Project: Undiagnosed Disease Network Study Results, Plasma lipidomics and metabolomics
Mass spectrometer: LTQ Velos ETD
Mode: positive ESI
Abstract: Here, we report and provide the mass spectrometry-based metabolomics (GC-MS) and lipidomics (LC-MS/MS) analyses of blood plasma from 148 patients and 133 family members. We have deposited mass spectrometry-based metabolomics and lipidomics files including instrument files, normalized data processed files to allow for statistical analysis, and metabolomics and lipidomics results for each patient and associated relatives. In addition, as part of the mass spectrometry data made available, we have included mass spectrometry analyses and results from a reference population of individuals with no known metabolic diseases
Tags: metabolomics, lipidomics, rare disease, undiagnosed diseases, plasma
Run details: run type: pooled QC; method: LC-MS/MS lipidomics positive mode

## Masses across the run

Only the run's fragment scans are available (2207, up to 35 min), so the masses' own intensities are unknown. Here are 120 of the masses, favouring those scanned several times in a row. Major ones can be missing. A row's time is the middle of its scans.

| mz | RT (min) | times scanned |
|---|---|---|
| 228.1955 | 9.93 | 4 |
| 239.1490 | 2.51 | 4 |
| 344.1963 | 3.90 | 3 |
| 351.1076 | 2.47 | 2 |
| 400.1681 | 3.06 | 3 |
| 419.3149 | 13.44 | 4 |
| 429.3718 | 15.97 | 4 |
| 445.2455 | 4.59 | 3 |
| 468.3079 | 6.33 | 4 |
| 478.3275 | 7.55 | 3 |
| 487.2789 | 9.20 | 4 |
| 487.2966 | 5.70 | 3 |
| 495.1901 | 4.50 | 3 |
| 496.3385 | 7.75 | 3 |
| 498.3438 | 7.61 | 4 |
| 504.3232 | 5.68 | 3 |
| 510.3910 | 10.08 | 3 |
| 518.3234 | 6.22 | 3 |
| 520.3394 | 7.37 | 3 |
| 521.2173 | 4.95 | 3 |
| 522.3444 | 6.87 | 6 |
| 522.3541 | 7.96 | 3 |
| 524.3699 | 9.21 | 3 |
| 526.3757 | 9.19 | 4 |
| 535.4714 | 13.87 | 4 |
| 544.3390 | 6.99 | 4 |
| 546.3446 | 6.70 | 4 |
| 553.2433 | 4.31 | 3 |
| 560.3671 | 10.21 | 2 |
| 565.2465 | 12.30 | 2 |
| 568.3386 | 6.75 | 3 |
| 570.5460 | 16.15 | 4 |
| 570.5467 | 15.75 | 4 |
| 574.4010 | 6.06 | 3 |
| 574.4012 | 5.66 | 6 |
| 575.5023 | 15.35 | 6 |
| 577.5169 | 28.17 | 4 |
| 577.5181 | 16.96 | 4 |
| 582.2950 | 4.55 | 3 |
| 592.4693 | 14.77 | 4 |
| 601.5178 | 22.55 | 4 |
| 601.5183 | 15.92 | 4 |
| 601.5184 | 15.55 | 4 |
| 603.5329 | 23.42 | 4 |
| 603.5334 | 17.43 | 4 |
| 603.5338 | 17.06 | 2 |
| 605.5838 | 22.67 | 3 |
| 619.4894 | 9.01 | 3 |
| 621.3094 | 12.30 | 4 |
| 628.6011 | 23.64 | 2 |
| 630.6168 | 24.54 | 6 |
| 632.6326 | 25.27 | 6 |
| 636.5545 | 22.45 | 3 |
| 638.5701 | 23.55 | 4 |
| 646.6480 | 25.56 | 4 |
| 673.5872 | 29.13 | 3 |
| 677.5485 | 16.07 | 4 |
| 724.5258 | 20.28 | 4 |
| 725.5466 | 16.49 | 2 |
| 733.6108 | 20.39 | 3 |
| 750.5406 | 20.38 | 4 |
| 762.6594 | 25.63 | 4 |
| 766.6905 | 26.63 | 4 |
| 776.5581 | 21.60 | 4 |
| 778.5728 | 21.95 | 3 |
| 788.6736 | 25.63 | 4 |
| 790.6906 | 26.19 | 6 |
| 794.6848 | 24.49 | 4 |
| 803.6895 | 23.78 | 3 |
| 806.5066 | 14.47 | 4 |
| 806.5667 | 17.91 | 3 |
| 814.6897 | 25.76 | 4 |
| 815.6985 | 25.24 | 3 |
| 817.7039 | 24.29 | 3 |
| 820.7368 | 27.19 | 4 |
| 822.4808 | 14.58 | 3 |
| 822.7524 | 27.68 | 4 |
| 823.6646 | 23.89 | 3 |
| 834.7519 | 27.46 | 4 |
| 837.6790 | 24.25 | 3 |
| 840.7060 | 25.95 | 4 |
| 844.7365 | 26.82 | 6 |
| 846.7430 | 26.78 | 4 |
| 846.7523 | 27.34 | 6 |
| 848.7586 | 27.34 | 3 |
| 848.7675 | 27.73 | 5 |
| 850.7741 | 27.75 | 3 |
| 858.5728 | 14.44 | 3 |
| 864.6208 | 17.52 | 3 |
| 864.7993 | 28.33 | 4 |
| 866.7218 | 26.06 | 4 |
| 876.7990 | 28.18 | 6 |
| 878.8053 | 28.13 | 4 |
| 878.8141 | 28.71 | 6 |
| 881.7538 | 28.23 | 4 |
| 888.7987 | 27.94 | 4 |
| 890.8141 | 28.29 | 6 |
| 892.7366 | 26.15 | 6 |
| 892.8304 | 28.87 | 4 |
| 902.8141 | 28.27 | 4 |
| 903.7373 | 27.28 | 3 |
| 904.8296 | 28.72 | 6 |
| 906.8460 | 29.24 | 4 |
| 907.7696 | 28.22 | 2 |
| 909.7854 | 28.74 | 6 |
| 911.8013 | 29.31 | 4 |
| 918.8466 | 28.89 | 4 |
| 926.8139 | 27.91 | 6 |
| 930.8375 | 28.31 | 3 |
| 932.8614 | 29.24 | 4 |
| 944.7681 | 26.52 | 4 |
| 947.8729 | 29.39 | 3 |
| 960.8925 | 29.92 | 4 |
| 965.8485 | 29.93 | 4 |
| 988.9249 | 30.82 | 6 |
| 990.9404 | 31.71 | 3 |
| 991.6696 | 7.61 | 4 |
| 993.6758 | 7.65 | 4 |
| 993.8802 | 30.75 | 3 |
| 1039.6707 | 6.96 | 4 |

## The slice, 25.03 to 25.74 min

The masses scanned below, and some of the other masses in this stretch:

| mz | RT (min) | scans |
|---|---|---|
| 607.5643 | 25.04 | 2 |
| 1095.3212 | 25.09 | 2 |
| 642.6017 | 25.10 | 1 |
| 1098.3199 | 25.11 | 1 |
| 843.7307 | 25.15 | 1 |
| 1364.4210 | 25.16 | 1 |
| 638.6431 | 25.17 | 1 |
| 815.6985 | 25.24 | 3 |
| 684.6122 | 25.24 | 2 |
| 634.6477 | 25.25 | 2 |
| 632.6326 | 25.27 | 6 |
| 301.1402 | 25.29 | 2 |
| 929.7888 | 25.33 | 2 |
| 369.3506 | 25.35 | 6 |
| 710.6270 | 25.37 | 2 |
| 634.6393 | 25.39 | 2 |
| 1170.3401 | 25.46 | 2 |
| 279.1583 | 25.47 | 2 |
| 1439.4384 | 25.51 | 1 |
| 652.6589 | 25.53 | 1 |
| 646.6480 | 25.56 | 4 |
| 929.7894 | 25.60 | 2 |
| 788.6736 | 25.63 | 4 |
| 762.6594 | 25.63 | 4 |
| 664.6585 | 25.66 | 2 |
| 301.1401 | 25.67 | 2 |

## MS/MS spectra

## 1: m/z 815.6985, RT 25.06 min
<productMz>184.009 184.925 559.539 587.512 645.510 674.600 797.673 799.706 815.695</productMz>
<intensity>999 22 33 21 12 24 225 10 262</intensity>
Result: Ion formula probably C47H96N2O6P+. A better scan would help confirm this. Much of the strong signal is not assigned to this ion.

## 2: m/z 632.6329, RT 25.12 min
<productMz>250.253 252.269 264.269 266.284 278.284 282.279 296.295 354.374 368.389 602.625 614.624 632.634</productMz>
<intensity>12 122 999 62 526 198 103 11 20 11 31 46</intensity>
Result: Level 3: Cer 42:1;O2 | C42H83NO3 | [M+H-H2O]+.
Peak formulas, by exact mass:
- 252.269 C17H34N+
- 264.269 C18H34N+
- 266.284 C18H36N+
- 278.284 C19H36N+
- 282.279 C18H36NO+
- 296.295 C19H38NO+
- 632.634 C42H82NO2+ (precursor)

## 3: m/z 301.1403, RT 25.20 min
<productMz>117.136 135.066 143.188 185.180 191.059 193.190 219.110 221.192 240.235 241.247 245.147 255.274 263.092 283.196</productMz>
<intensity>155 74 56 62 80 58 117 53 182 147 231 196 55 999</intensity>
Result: Ion formula probably C16H22NaO4+. A better scan would help confirm this. Much of the strong signal is not assigned to this ion.

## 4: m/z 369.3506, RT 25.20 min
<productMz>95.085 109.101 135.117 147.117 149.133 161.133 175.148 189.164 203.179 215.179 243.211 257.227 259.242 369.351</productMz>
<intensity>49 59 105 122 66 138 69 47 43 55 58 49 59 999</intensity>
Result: Composition C27H45+; not identified further. Estimated probability 1.00.
Peak formulas, by exact mass:
- 95.085 C7H11+
- 109.101 C8H13+
- 135.117 C10H15+
- 147.117 C11H15+
- 149.133 C11H17+
- 161.133 C12H17+
- 175.148 C13H19+
- 189.164 C14H21+
- 203.179 C15H23+
- 215.179 C16H23+
- 243.211 C18H27+
- 257.227 C19H29+
- 259.242 C19H31+
- 369.351 C27H45+ (precursor)

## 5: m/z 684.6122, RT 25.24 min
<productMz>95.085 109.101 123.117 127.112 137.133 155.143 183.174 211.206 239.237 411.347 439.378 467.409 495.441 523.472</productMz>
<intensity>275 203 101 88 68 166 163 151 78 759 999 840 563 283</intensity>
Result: triacylglycerol; TG 38:0; C41H78O6; [M+NH4]+. Sum composition; the individual chains are not resolved.
Peak formulas, by exact mass:
- 95.085 C7H11+
- 109.101 C8H13+
- 123.117 C9H15+
- 127.112 C8H15O+
- 137.133 C10H17+
- 155.143 C10H19O+
- 183.174 C12H23O+
- 211.206 C14H27O+
- 239.237 C16H31O+
- 411.347 C25H47O4+
- 439.378 C27H51O4+
- 467.409 C29H55O4+
- 495.441 C31H59O4+
- 523.472 C33H63O4+

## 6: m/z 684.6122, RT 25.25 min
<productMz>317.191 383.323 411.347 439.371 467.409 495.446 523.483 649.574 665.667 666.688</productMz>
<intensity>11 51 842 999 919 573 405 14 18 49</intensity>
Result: Composition C41H82NO6+; not identified further. A better scan would help confirm this.

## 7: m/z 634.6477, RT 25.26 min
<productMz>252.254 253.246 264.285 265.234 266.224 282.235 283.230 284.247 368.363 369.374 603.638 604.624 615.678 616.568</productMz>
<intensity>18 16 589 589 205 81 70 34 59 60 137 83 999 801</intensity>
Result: Composition C42H84NO2+; not identified further. A better scan would help confirm this. Much of the strong signal is not assigned to this ion.

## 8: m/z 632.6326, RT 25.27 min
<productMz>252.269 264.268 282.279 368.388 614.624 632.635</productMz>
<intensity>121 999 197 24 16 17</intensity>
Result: Lipid: Cer 18:1;O2/24:0 (C42H83NO3, [M+H-H2O]+). Double-bond positions are not determined.
Peak formulas, by exact mass:
- 252.269 C17H34N+
- 264.268 C18H34N+
- 282.279 C18H36NO+
- 632.635 C42H82NO2+ (precursor)

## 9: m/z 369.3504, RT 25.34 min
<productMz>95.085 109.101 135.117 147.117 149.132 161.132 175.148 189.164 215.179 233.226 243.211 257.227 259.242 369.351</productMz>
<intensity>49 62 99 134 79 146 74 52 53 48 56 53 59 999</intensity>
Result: Composition C27H45+; not identified further. Estimated probability 1.00. Class: Steroids and steroid derivatives.
Peak formulas, by exact mass:
- 95.085 C7H11+
- 109.101 C8H13+
- 135.117 C10H15+
- 147.117 C11H15+
- 149.132 C11H17+
- 161.132 C12H17+
- 175.148 C13H19+
- 189.164 C14H21+
- 215.179 C16H23+
- 233.226 C17H29+
- 243.211 C18H27+
- 257.227 C19H29+
- 259.242 C19H31+
- 369.351 C27H45+ (precursor)

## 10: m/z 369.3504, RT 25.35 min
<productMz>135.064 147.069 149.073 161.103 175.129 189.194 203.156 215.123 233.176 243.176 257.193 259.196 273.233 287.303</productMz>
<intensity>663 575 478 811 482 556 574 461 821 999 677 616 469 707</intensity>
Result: Ion formula probably C27H45+. A better scan would help confirm this. Much of the strong signal is not assigned to this ion.

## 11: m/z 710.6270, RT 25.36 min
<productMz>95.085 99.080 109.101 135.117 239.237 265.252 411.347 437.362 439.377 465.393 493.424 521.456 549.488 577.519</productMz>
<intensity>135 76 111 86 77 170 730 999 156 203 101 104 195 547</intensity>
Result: Level 3: TG 40:1 | C43H80O6 | [M+NH4]+.
Peak formulas, by exact mass:
- 95.085 C7H11+
- 99.080 C6H11O+
- 109.101 C8H13+
- 135.117 C10H15+
- 239.237 C16H31O+
- 265.252 C18H33O+
- 411.347 C25H47O4+
- 437.362 C27H49O4+
- 439.377 C27H51O4+
- 465.393 C29H53O4+
- 493.424 C31H57O4+
- 521.456 C33H61O4+
- 549.488 C35H65O4+
- 577.519 C37H69O4+

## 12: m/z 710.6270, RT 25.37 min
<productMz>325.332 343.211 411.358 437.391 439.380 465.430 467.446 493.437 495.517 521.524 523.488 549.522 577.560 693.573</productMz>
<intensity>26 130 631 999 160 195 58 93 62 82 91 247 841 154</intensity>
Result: Ion formula probably C43H84NO6+. A better scan would help confirm this.

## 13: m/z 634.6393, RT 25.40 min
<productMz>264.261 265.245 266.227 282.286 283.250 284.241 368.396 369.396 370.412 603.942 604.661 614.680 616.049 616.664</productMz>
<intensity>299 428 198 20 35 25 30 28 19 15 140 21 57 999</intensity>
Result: Ion formula probably C42H82NO2+. The selected precursor is its M+2 isotope peak.

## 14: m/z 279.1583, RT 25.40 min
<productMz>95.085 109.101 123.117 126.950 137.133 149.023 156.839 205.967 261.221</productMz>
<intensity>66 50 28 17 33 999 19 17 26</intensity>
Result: [M+H]+ of C16H22O4; a weak lead is Dibutyl phthalate, CCCCOC(=O)c1ccccc1C(=O)OCCCC or something close to it. Estimated probability 0.52. Class: Benzene and substituted derivatives.
Peak formulas, by exact mass:
- 95.085 C7H11+
- 109.101 C8H13+
- 149.023 C8H5O3+

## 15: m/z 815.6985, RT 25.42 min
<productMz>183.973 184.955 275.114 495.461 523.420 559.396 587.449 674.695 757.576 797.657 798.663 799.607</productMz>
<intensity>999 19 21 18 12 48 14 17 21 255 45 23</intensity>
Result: Ion formula probably C47H96N2O6P+. A better scan would help confirm this. Much of the strong signal is not assigned to this ion.

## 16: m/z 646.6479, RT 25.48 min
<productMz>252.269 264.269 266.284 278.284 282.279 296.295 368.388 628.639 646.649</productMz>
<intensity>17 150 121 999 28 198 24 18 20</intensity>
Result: Composition C43H84NO2+; not identified further. Estimated probability 0.99. Class: Sphingolipids.
Peak formulas, by exact mass:
- 264.269 C18H34N+
- 266.284 C18H36N+
- 278.284 C19H36N+
- 296.295 C19H38NO+
- 646.649 C43H84NO2+ (precursor)

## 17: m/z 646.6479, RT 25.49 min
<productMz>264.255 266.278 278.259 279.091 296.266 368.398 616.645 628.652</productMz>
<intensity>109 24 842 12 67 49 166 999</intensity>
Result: Composition C43H84NO2+; not identified further. A better scan would help confirm this. Much of the strong signal is not assigned to this ion.

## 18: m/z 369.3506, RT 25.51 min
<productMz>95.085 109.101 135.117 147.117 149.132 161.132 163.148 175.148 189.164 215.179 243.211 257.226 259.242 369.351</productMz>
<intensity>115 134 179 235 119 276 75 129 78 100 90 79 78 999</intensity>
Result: Composition C27H45+; not identified further. Estimated probability 1.00. Class: Steroids and steroid derivatives.
Peak formulas, by exact mass:
- 95.085 C7H11+
- 109.101 C8H13+
- 135.117 C10H15+
- 147.117 C11H15+
- 149.132 C11H17+
- 161.132 C12H17+
- 163.148 C12H19+
- 175.148 C13H19+
- 189.164 C14H21+
- 215.179 C16H23+
- 243.211 C18H27+
- 257.226 C19H29+
- 259.242 C19H31+
- 369.351 C27H45+ (precursor)

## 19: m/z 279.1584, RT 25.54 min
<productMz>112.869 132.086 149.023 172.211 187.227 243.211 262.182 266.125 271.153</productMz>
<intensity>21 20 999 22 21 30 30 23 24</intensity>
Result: Likely formula C16H22O4 ([M+H]+, ion C16H23O4+). Estimated probability 0.95. Class: Benzene and substituted derivatives.
Ranked candidates for C16H22O4 [M+H]+:
- Diisobutyl phthalate, CC(C)COC(=O)c1ccccc1C(=O)OCC(C)C, p=0.29
- Dibutyl phthalate, CCCCOC(=O)c1ccccc1C(=O)OCCCC, p=0.07
- Octyl hydrogen phthalate, CCCCCCCCOC(=O)c1ccccc1C(=O)O, p=0.06
- none of these, p=0.58
Peak formulas, by exact mass:
- 149.023 C8H5O3+

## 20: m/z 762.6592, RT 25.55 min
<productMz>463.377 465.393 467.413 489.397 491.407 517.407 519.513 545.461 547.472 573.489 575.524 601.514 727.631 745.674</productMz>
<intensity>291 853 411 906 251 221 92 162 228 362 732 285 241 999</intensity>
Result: Level 3: TG 44:3 | C47H84O6 | [M+NH4]+.
Peak formulas, by exact mass:
- 463.377 C29H51O4+
- 465.393 C29H53O4+
- 519.513 C35H67O2+
- 547.472 C35H63O4+
- 573.489 C37H65O4+
- 575.524 C34H71O6+

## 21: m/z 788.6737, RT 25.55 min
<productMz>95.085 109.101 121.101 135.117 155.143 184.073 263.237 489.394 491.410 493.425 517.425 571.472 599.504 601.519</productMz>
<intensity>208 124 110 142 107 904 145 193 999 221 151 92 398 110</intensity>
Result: Level 3: TG 46:4 | C49H86O6 | [M+NH4]+.
Peak formulas, by exact mass:
- 95.085 C7H11+
- 109.101 C8H13+
- 121.101 C9H13+
- 135.117 C10H15+
- 155.143 C10H19O+
- 263.237 C18H31O+
- 489.394 C31H53O4+
- 491.410 C31H55O4+
- 493.425 C31H57O4+
- 517.425 C33H57O4+
- 571.472 C37H63O4+
- 599.504 C39H67O4+
- 601.519 C39H69O4+

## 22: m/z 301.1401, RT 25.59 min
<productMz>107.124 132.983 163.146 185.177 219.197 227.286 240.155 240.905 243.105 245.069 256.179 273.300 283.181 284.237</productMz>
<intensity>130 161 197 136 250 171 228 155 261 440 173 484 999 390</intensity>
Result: Ion formula probably C16H22NaO4+. Much of the strong signal is not assigned to this ion.

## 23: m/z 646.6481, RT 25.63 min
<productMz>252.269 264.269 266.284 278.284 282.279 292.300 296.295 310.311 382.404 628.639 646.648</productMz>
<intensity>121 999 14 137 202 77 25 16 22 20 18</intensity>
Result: Level 3: Cer 18:1;O2/25:0 | C43H85NO3 | [M+H-H2O]+.
Peak formulas, by exact mass:
- 252.269 C17H34N+
- 264.269 C18H34N+
- 278.284 C19H36N+
- 282.279 C18H36NO+
- 292.300 C20H38N+
- 646.648 C43H84NO2+ (precursor)

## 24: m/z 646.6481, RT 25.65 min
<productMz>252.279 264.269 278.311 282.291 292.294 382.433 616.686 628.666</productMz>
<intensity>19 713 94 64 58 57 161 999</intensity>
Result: [M+H-H2O]+ of Cer 18:1;O2/25:0, C43H85NO3 (rule-based lipid annotation).
Peak formulas, by exact mass:
- 264.269 C18H34N+

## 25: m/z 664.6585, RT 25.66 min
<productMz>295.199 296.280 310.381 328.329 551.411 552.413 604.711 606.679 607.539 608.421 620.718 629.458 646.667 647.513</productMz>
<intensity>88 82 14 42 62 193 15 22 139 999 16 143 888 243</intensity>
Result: Composition C43H86NO3+; not identified further. A better scan would help confirm this. Much of the strong signal is not assigned to this ion.

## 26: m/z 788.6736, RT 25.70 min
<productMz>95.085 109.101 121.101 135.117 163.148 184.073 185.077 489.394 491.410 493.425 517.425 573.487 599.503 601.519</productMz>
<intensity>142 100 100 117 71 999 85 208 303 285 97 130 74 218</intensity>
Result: [M+NH4]+ of TG 46:4, C49H86O6 (rule-based lipid annotation). Sum composition; the individual chains are not resolved.
Peak formulas, by exact mass:
- 95.085 C7H11+
- 109.101 C8H13+
- 121.101 C9H13+
- 135.117 C10H15+
- 163.148 C12H19+
- 489.394 C31H53O4+
- 491.410 C31H55O4+
- 493.425 C31H57O4+
- 517.425 C33H57O4+
- 573.487 C37H65O4+
- 599.503 C39H67O4+
- 601.519 C39H69O4+

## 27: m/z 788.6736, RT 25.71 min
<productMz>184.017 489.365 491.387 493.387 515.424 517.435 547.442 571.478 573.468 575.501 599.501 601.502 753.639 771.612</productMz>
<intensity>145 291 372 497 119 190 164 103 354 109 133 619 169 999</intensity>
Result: Ion formula probably C49H90NO6+. Much of the strong signal is not assigned to this ion.

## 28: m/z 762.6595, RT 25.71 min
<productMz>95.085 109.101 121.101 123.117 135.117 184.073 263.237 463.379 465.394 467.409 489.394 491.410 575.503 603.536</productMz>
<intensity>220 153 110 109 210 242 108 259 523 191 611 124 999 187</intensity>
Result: triacylglycerol; TG 44:3; C47H84O6; [M+NH4]+. Only the total of carbons and double bonds is known.
Peak formulas, by exact mass:
- 95.085 C7H11+
- 109.101 C8H13+
- 121.101 C9H13+
- 123.117 C9H15+
- 135.117 C10H15+
- 263.237 C18H31O+
- 463.379 C29H51O4+
- 465.394 C29H53O4+
- 467.409 C29H55O4+
- 489.394 C31H53O4+
- 491.410 C31H55O4+
- 575.503 C37H67O4+
- 603.536 C39H71O4+

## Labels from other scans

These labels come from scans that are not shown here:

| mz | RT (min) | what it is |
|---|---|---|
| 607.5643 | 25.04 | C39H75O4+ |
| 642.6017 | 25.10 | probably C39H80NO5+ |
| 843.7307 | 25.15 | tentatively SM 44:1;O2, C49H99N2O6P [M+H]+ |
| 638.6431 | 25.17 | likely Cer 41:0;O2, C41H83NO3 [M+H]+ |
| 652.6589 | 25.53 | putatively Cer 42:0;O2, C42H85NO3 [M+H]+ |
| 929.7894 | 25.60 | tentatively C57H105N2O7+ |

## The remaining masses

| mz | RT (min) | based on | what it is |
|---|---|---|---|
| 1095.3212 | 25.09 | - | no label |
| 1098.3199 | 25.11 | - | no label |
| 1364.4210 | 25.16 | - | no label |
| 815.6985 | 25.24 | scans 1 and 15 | tentatively C47H96N2O6P+ (the spectrum may be mixed) |
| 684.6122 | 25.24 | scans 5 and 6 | TG 38:0, C41H78O6 [M+NH4]+ |
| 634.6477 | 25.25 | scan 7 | probably C42H84NO2+ (the spectrum may be mixed) |
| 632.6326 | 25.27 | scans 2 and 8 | Cer 42:1;O2, C42H83NO3 [M+H-H2O]+ |
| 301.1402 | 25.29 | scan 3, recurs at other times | tentatively C16H22NaO4+ (the spectrum may be mixed) (perhaps background, or a peak's tail) |
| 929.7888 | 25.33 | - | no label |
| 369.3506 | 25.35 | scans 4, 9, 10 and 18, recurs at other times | C27H45+ (perhaps background, or a peak's tail) |
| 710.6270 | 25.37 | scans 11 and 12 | TG 40:1, C43H80O6 [M+NH4]+ |
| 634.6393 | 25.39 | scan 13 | perhaps an isotope peak of C42H82NO2+ |
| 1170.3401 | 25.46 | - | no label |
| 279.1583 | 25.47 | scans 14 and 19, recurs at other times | tentatively Dibutyl phthalate or an isomer, C16H22O4 [M+H]+, usually a lab contaminant (perhaps background, or a peak's tail) |
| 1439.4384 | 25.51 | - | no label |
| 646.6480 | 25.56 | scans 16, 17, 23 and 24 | Cer 18:1;O2/25:0, C43H85NO3 [M+H-H2O]+ |
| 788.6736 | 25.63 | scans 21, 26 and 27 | TG 46:4, C49H86O6 [M+NH4]+ |
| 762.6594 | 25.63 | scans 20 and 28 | TG 44:3, C47H84O6 [M+NH4]+ |
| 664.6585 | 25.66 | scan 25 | probably C43H86NO3+ (the spectrum may be mixed) |
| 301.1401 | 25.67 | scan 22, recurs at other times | tentatively C16H22NaO4+ (the spectrum may be mixed) (perhaps background, or a peak's tail) |